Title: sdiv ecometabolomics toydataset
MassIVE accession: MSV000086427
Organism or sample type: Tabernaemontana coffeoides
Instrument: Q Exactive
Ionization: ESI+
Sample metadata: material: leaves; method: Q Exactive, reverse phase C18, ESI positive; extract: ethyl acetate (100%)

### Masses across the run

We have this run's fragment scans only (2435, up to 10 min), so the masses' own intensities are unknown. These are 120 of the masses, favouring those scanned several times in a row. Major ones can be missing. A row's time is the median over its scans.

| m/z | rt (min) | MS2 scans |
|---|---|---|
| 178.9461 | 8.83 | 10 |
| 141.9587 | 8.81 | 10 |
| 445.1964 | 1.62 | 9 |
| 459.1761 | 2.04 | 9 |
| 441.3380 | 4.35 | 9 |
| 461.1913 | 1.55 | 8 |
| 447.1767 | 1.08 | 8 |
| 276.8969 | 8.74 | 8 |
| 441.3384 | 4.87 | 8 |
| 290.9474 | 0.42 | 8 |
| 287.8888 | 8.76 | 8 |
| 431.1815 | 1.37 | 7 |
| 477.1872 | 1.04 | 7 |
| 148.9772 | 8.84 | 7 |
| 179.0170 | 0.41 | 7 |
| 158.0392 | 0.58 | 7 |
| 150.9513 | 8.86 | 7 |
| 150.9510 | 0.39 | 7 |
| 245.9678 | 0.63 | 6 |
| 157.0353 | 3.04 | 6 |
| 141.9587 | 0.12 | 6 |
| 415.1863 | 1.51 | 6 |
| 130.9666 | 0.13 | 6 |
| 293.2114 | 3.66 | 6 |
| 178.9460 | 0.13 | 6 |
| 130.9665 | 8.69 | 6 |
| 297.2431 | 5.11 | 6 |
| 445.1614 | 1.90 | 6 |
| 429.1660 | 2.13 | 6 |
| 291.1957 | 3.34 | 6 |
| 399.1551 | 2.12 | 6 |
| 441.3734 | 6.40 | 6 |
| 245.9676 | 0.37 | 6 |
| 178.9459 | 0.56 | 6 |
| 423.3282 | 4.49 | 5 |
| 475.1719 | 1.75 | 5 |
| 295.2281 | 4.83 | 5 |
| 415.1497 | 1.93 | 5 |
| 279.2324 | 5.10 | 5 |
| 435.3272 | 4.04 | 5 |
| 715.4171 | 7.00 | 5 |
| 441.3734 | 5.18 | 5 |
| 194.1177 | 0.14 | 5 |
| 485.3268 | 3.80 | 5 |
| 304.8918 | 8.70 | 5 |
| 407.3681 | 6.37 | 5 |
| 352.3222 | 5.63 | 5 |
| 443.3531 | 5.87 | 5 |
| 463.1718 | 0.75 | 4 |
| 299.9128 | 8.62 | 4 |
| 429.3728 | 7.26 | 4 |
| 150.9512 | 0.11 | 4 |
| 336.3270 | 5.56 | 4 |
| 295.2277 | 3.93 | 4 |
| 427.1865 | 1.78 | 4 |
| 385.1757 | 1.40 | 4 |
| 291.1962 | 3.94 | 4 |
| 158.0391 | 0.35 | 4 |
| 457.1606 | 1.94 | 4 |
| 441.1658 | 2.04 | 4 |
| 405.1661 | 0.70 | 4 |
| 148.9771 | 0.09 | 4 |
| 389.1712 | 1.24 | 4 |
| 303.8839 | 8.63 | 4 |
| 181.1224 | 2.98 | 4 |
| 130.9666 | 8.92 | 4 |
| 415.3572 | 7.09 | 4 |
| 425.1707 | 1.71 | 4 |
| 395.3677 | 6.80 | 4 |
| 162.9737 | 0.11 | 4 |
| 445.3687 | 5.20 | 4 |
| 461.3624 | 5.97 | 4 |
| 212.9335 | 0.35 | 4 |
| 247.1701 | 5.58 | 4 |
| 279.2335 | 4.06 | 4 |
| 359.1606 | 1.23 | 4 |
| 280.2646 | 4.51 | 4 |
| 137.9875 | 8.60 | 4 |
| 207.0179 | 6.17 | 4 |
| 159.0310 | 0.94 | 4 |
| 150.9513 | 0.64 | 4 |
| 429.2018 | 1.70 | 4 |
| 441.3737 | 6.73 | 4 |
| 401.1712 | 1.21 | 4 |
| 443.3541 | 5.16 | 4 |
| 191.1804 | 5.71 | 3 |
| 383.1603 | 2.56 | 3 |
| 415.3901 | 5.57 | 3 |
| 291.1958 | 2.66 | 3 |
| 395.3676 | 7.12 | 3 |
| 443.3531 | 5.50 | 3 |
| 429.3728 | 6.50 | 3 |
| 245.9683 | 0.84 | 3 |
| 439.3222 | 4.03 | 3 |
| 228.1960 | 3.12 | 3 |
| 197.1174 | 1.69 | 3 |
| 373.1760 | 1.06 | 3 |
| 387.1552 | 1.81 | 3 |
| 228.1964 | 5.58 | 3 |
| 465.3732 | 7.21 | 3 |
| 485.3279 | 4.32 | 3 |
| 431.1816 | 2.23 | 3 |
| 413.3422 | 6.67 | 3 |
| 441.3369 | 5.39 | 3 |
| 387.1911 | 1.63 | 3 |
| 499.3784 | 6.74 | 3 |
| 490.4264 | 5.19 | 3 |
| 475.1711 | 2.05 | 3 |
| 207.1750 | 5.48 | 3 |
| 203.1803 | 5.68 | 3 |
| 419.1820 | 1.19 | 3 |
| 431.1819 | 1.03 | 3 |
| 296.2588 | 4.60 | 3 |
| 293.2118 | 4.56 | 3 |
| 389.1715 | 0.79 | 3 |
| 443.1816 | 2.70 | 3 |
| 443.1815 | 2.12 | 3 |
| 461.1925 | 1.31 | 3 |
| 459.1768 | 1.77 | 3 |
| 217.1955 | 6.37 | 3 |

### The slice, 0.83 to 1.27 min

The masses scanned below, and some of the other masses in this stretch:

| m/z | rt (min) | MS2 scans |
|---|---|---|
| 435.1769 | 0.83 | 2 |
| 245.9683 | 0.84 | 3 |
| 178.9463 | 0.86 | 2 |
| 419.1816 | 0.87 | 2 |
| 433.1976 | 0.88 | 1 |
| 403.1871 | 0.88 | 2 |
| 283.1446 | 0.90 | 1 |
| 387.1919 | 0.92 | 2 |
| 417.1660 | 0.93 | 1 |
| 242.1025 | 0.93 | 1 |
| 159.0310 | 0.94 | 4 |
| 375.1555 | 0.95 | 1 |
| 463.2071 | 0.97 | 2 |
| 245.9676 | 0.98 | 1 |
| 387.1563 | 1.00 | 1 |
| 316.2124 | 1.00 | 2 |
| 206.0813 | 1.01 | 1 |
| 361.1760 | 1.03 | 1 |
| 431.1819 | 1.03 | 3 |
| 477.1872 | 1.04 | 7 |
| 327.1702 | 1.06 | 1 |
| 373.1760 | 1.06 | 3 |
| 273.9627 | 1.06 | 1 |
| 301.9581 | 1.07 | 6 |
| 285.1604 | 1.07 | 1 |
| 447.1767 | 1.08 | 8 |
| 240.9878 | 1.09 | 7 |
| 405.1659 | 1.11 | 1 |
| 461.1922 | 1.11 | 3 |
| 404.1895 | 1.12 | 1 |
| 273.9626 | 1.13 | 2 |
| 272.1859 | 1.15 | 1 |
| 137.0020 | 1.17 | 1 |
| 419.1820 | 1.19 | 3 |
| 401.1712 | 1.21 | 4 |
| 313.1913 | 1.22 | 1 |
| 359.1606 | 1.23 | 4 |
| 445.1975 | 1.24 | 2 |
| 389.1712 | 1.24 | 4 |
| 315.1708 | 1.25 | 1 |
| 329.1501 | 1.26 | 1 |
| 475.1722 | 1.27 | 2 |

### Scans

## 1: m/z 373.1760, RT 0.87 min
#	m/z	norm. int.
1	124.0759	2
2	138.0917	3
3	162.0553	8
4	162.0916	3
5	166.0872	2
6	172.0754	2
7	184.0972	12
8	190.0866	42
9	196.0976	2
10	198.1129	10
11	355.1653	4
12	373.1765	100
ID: Ion C20H25N2O5+, likely [M+H]+ of C20H24N2O5; structure open.
Peaks: 124.0759 C7H10NO+ | 138.0917 C8H12NO+ | 162.0553 C9H8NO2+ | 162.0916 C10H12NO+ | 166.0872 C9H12NO2+ | 184.0972 C9H14NO3+ | 190.0866 C11H12NO2+ | 196.0976 C10H14NO3+ | 198.1129 C10H16NO3+ | 355.1653 C20H23N2O4+ (H2O lost) | 373.1765 C20H25N2O5+ (precursor)

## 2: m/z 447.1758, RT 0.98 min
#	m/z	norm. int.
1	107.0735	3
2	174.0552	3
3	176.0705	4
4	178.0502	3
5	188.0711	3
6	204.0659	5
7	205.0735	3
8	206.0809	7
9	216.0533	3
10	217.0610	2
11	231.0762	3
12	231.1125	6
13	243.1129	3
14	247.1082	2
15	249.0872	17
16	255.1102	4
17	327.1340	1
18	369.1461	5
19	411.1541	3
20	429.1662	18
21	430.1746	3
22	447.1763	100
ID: Candidate ion formulas, none certain: C22H27N2O8+, score 0.65. If right, neutral C22H26N2O8, [M+H]+. Assuming C22H27N2O8+: assigned ions: 429.1662 C22H25N2O7+, 411.1541 C22H23N2O6+, 369.1461 C20H21N2O5+, 327.1340 C18H19N2O4+, 255.1102 C9H19O8+, 249.0872 C12H13N2O4+, 247.1082 C13H15N2O3+, 243.1129 C14H15N2O2+, 231.1125 C13H15N2O2+, 231.0762 C12H11N2O3+, 217.0610 C11H9N2O3+, 206.0809 C11H12NO3+, 204.0659 C11H10NO3+, 188.0711 C11H10NO2+, 178.0502 C9H8NO3+, 176.0705 C10H10NO2+, 174.0552 C10H8NO2+. Mass differences fit H2O to 429.1662, 2 H2O to 411.1541.

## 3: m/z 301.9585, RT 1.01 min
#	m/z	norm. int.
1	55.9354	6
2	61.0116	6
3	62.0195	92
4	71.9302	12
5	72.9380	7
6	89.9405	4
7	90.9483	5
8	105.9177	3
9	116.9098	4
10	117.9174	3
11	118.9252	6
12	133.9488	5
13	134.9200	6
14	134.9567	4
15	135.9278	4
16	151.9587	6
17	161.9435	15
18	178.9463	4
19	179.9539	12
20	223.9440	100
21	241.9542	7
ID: Reads as inorganic or metal-containing ion.

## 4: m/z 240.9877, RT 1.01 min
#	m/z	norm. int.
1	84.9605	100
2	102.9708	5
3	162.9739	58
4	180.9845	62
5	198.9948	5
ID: Reads as inorganic or metal-containing ion.

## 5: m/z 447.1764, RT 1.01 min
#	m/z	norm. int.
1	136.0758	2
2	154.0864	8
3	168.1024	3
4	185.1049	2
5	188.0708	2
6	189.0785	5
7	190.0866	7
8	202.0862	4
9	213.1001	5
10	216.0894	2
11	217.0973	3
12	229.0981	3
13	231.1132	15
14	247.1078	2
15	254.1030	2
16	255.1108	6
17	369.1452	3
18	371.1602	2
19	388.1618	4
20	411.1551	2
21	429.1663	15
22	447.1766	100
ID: Candidate ion formulas, none certain: C22H27N2O8+, score 0.76. If right, neutral C22H26N2O8, [M+H]+. Assuming C22H27N2O8+: fragments: 429.1663 C22H25N2O7+, 411.1551 C22H23N2O6+, 371.1602 C20H23N2O5+, 369.1452 C20H21N2O5+, 254.1030 C12H16NO5+, 247.1078 C13H15N2O3+, 231.1132 C13H15N2O2+, 229.0981 C13H13N2O2+, 217.0973 C12H13N2O2+, 202.0862 C12H12NO2+, 190.0866 C11H12NO2+, 188.0708 C11H10NO2+, 168.1024 C9H14NO2+, 154.0864 C8H12NO2+, 136.0758 C8H10NO+. Mass differences fit H2O to 429.1663, 2 H2O to 411.1551.

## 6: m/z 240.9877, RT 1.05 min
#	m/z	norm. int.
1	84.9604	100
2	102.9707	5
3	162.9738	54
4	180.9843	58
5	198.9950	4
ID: Reads as inorganic or metal-containing ion.

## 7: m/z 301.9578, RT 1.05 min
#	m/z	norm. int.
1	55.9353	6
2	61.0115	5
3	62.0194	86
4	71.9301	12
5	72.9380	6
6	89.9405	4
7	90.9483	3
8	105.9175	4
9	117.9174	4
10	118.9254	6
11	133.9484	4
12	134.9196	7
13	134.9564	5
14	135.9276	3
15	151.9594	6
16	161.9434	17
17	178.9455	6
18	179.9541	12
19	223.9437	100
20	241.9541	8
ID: Reads as inorganic or metal-containing ion.

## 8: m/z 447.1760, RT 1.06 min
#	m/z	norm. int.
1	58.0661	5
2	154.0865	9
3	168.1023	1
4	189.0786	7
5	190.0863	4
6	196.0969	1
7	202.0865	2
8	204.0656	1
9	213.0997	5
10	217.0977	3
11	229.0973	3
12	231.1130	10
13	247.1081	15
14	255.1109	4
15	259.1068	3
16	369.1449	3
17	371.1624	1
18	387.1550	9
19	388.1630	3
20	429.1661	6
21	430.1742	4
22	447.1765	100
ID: Candidate ion formulas, none certain: C22H27N2O8+, score 0.63. If right, neutral C22H26N2O8, [M+H]+. Assuming C22H27N2O8+: assigned ions: 429.1661 C22H25N2O7+, 387.1550 C20H23N2O6+, 371.1624 C20H23N2O5+, 369.1449 C20H21N2O5+, 247.1081 C13H15N2O3+, 231.1130 C13H15N2O2+, 229.0973 C13H13N2O2+, 217.0977 C12H13N2O2+, 204.0656 C11H10NO3+, 202.0865 C12H12NO2+, 196.0969 C10H14NO3+, 190.0863 C11H12NO2+, 168.1023 C9H14NO2+, 154.0865 C8H12NO2+, 58.0661 C3H8N+. Mass differences fit H2O to 429.1661, C2H4O2 to 387.1550.

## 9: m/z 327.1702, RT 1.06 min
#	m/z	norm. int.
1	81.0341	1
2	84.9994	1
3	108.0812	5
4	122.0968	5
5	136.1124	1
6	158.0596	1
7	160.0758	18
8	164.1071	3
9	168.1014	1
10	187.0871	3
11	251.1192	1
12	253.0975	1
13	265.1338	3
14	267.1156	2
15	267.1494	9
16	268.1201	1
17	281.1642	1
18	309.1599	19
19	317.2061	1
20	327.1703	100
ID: Ion formula C19H23N2O3+; adduct and structure open.
Peaks: 81.0341 C5H5O+ | 108.0812 C7H10N+ | 122.0968 C8H12N+ | 136.1124 C9H14N+ | 158.0596 C10H8NO+ | 160.0758 C10H10NO+ | 164.1071 C10H14NO+ | 187.0871 C11H11N2O+ | 253.0975 C15H13N2O2+ (C4H10O lost) | 265.1338 C17H17N2O+ (C2H6O2 lost) | 267.1156 C16H15N2O2+ (C3H8O lost) | 267.1494 C17H19N2O+ (C2H4O2 lost) | 281.1642 C18H21N2O+ (CH2O2 lost) | 309.1599 C19H21N2O2+ (H2O lost) | 327.1703 C19H23N2O3+ (precursor)

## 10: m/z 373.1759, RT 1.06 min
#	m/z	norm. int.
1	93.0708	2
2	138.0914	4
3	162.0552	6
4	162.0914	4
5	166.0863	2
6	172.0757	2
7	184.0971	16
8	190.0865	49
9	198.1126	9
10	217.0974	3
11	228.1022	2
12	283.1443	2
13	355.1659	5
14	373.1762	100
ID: Ion C20H25N2O5+, likely [M+H]+ of C20H24N2O5; structure open.
Peaks: 138.0914 C8H12NO+ | 162.0552 C9H8NO2+ | 162.0914 C10H12NO+ | 184.0971 C9H14NO3+ | 190.0865 C11H12NO2+ | 198.1126 C10H16NO3+ | 217.0974 C12H13N2O2+ | 355.1659 C20H23N2O4+ (H2O lost) | 373.1762 C20H25N2O5+ (precursor)

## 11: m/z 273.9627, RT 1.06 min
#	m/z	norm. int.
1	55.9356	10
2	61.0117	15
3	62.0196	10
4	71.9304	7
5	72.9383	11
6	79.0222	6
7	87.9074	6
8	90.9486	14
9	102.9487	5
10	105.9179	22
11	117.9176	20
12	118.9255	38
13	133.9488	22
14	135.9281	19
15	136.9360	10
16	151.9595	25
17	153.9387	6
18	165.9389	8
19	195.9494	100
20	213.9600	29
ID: Reads as inorganic or metal-containing ion.

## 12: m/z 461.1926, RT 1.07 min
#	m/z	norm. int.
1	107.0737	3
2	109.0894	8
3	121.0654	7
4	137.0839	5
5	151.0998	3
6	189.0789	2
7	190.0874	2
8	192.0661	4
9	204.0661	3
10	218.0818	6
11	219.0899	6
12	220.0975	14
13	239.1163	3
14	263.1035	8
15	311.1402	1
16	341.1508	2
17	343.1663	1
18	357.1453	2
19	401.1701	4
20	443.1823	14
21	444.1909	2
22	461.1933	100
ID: Ion C23H29N2O8+, likely [M+H]+ of C23H28N2O8; structure open.
Peaks: 107.0737 C7H9N+• | 121.0654 C8H9O+ | 137.0839 C8H11NO+• | 151.0998 C9H13NO+• | 189.0789 C11H11NO2+• | 190.0874 C11H12NO2+ | 192.0661 C10H10NO3+ | 204.0661 C11H10NO3+ | 218.0818 C12H12NO3+ | 219.0899 C12H13NO3+• | 220.0975 C12H14NO3+ | 239.1163 C12H17NO4+• | 263.1035 C13H15N2O4+ | 311.1402 C18H19N2O3+ | 341.1508 C19H21N2O4+ | 343.1663 C19H23N2O4+ | 357.1453 C19H21N2O5+ | 401.1701 C21H25N2O6+ (C2H4O2 lost) | 443.1823 C23H27N2O7+ (H2O lost) | 444.1909 C23H28N2O7+• | 461.1933 C23H29N2O8+ (precursor)

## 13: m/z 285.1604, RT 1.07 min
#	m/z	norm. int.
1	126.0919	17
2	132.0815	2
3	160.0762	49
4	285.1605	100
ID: Ion C17H21N2O2+, likely [M+H]+ of C17H20N2O2; structure open.
Peaks: 126.0919 C7H12NO+ | 160.0762 C10H10NO+ | 285.1605 C17H21N2O2+ (precursor)

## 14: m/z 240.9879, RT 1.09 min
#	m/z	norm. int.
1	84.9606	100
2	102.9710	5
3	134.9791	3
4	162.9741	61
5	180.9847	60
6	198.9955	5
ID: Reads as inorganic or metal-containing ion.

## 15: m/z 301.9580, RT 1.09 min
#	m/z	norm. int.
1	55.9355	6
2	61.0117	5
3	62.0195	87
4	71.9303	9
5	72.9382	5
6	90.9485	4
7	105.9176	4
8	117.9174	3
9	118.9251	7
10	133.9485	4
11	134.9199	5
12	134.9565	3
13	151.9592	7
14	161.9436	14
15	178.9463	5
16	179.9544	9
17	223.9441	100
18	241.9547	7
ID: Reads as inorganic or metal-containing ion.

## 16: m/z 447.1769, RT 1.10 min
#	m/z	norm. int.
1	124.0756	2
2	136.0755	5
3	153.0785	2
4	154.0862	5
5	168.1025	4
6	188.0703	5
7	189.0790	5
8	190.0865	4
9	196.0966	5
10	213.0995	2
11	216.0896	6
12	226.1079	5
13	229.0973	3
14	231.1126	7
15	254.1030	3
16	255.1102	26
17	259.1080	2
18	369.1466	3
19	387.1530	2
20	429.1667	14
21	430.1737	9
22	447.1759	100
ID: Tentative composition C22H27N2O8+.
Peaks: 124.0756 C7H10NO+ | 136.0755 C8H10NO+ | 154.0862 C8H12NO2+ | 168.1025 C9H14NO2+ | 188.0703 C11H10NO2+ | 189.0790 C11H11NO2+• | 190.0865 C11H12NO2+ | 196.0966 C10H14NO3+ | 216.0896 C12H12N2O2+• | 226.1079 C11H16NO4+ | 229.0973 C13H13N2O2+ | 231.1126 C13H15N2O2+ | 254.1030 C12H16NO5+ | 255.1102 C9H19O8+ | 259.1080 C14H15N2O3+ | 369.1466 C20H21N2O5+ (C2H6O3 lost) | 429.1667 C22H25N2O7+ (H2O lost) | 430.1737 C22H26N2O7+• | 447.1759 C22H27N2O8+ (precursor)

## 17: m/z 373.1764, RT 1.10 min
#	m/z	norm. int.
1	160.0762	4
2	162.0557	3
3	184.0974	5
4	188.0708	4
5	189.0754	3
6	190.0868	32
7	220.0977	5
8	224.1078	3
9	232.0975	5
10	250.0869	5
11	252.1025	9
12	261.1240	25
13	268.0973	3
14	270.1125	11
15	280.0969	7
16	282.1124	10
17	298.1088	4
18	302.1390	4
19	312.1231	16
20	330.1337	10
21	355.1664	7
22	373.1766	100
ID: Ion C20H25N2O5+, likely [M+H]+ of C20H24N2O5; structure open.
Peaks: 160.0762 C10H10NO+ | 162.0557 C9H8NO2+ | 184.0974 C9H14NO3+ | 188.0708 C11H10NO2+ | 189.0754 C8H13O5+ | 190.0868 C11H12NO2+ | 220.0977 C12H14NO3+ | 224.1078 C15H14NO+ | 232.0975 C13H14NO3+ | 252.1025 C16H14NO2+ | 261.1240 C14H17N2O3+ | 268.0973 C16H14NO3+ | 270.1125 C16H16NO3+ | 280.0969 C17H14NO3+ | 282.1124 C17H16NO3+ (C3H9NO2 lost) | 298.1088 C17H16NO4+ (C3H9NO lost) | 302.1390 C17H20NO4+ (C3H5NO lost) | 312.1231 C18H18NO4+ (C2H7NO lost) | 330.1337 C18H20NO5+ (C2H5N lost) | 355.1664 C20H23N2O4+ (H2O lost) | 373.1766 C20H25N2O5+ (precursor)

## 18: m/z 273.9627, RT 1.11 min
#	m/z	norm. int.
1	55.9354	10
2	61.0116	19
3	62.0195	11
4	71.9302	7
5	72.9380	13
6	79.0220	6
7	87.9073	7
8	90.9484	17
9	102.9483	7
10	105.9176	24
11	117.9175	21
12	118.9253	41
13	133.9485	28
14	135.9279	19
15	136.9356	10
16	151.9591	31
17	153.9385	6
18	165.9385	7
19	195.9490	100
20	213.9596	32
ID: Reads as inorganic or metal-containing ion.

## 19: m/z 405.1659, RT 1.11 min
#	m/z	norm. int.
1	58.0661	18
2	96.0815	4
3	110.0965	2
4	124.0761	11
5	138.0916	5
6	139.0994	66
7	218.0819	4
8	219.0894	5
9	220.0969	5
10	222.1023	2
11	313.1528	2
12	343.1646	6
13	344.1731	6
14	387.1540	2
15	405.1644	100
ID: Candidate ion formulas, none certain: C20H25N2O7+, score 0.79. If right, neutral C20H24N2O7, [M+H]+. Assuming C20H25N2O7+: peaks explained: 220.0969 C12H14NO3+, 218.0819 C12H12NO3+, 138.0916 C8H12NO+, 124.0761 C7H10NO+, 96.0815 C6H10N+, 58.0661 C3H8N+.

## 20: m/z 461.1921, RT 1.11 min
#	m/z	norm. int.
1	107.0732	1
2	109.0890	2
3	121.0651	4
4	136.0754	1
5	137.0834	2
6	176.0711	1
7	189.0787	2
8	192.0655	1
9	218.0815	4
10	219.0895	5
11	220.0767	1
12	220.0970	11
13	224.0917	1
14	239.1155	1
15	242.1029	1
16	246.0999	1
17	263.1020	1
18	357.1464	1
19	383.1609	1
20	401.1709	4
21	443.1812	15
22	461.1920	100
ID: Ion C23H29N2O8+, likely [M+H]+ of C23H28N2O8; structure open.
Peaks: 121.0651 C8H9O+ | 136.0754 C8H10NO+ | 137.0834 C8H11NO+• | 176.0711 C10H10NO2+ | 189.0787 C11H11NO2+• | 192.0655 C10H10NO3+ | 218.0815 C12H12NO3+ | 219.0895 C12H13NO3+• | 220.0767 C15H10NO+ | 220.0970 C12H14NO3+ | 224.0917 C11H14NO4+ | 242.1029 C11H16NO5+ | 246.0999 C10H16NO6+ | 357.1464 C19H21N2O5+ | 383.1609 C21H23N2O5+ (C2H6O3 lost) | 401.1709 C21H25N2O6+ (C2H4O2 lost) | 443.1812 C23H27N2O7+ (H2O lost) | 461.1920 C23H29N2O8+ (precursor)

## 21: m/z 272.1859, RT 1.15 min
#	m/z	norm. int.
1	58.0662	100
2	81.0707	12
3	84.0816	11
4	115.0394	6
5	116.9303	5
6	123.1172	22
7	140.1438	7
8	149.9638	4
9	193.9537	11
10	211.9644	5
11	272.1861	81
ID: Ion C14H26NO4+, likely [M+H]+ of C14H25NO4; structure open.
Peaks: 58.0662 C3H8N+ | 81.0707 C6H9+ | 84.0816 C5H10N+ | 115.0394 C5H7O3+ | 123.1172 C9H15+ | 140.1438 C9H18N+ | 272.1861 C14H26NO4+ (precursor)
Chance of each structure for C14H25NO4 [M+H]+: 0.25 COC(=O)CCC(=O)OC1CC(C)(C)NC(C)(C)C1 | 0.23 CC1(C)CC(OC(=O)CCCC(=O)O)CC(C)(C)N1 | 0.04 CC(CC(=O)OC1CC(C)(C)NC(C)(C)C1)C(=O)O | 0.48 other

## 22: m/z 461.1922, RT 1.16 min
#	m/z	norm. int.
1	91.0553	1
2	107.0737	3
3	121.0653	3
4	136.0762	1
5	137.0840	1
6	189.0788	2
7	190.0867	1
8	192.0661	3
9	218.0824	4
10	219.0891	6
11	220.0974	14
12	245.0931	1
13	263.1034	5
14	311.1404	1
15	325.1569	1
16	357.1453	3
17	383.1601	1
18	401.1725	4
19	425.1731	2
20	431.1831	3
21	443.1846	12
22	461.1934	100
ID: Ion C23H29N2O8+, likely [M+H]+ of C23H28N2O8; structure open.
Peaks: 91.0553 C7H7+ | 107.0737 C7H9N+• | 121.0653 C8H9O+ | 136.0762 C8H10NO+ | 189.0788 C11H11NO2+• | 190.0867 C11H12NO2+ | 192.0661 C10H10NO3+ | 218.0824 C12H12NO3+ | 219.0891 C12H13NO3+• | 220.0974 C12H14NO3+ | 245.0931 C13H13N2O3+ | 263.1034 C13H15N2O4+ | 311.1404 C18H19N2O3+ | 325.1569 C19H21N2O3+ | 357.1453 C19H21N2O5+ | 383.1601 C21H23N2O5+ (C2H6O3 lost) | 401.1725 C21H25N2O6+ (C2H4O2 lost) | 425.1731 C23H25N2O6+ (2 H2O lost) | 431.1831 C22H27N2O7+ (CH2O lost) | 443.1846 C23H27N2O7+ (H2O lost) | 461.1934 C23H29N2O8+ (precursor)

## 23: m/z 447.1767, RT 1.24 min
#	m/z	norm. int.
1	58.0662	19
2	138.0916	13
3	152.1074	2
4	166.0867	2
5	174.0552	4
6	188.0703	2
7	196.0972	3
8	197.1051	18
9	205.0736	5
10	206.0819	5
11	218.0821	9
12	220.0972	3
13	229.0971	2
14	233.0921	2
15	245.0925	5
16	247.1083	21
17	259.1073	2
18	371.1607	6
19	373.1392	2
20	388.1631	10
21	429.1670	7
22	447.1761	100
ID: Tentative composition C22H27N2O8+. Another ion of the same compound would help confirm this.
Peaks: 58.0662 C3H8N+ | 138.0916 C8H12NO+ | 152.1074 C9H14NO+ | 166.0867 C9H12NO2+ | 174.0552 C10H8NO2+ | 188.0703 C11H10NO2+ | 196.0972 C10H14NO3+ | 197.1051 C10H15NO3+• | 205.0736 C11H11NO3+• | 206.0819 C11H12NO3+ | 218.0821 C12H12NO3+ | 220.0972 C12H14NO3+ | 229.0971 C13H13N2O2+ | 233.0921 C12H13N2O3+ | 245.0925 C13H13N2O3+ | 247.1083 C13H15N2O3+ | 259.1073 C14H15N2O3+ | 371.1607 C20H23N2O5+ (C2H4O3 lost) | 373.1392 C19H21N2O6+ (C3H6O2 lost) | 388.1631 C20H24N2O6+• | 429.1670 C22H25N2O7+ (H2O lost) | 447.1761 C22H27N2O8+ (precursor)

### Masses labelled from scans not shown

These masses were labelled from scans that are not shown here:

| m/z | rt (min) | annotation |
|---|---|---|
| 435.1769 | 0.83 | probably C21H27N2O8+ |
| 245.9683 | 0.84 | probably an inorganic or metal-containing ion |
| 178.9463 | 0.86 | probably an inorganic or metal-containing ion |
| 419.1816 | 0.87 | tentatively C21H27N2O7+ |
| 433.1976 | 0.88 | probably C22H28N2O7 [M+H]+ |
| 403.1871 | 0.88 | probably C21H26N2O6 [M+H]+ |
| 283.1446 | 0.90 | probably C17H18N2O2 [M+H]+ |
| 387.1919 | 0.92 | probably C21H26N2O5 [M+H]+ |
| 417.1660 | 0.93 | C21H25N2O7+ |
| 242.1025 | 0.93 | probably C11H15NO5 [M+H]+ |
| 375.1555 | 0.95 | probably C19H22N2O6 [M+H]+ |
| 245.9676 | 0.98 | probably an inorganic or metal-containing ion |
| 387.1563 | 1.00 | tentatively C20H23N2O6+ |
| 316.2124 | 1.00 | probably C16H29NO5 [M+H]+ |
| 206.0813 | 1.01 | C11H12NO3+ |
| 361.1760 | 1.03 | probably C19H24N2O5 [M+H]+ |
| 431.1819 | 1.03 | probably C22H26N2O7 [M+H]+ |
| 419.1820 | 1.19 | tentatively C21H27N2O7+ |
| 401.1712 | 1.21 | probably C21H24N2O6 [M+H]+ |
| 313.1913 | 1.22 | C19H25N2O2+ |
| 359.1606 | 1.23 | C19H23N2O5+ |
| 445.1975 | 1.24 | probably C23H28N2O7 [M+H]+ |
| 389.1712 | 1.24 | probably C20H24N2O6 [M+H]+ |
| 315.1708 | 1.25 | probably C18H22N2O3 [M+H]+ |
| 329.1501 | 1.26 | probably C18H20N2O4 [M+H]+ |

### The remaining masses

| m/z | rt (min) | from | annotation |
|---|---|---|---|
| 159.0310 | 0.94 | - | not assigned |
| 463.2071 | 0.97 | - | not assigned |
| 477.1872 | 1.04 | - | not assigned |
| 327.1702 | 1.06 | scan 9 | C19H23N2O3+ |
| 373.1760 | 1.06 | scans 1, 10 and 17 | probably C20H24N2O5 [M+H]+ |
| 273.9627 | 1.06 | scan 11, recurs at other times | probably an inorganic or metal-containing ion (perhaps background, or a peak's tail) |
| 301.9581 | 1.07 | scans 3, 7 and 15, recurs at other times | probably an inorganic or metal-containing ion (perhaps background, or a peak's tail) |
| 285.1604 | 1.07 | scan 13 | probably C17H20N2O2 [M+H]+ |
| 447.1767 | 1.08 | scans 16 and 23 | tentatively C22H27N2O8+ |
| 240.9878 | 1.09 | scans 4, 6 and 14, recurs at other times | probably an inorganic or metal-containing ion (perhaps background, or a peak's tail) |
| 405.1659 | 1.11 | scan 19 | not assigned |
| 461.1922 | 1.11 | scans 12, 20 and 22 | probably C23H28N2O8 [M+H]+ |
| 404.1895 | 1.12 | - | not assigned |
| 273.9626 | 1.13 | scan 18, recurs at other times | probably an inorganic or metal-containing ion (perhaps background, or a peak's tail) |
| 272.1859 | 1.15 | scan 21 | probably C14H25NO4 [M+H]+ |
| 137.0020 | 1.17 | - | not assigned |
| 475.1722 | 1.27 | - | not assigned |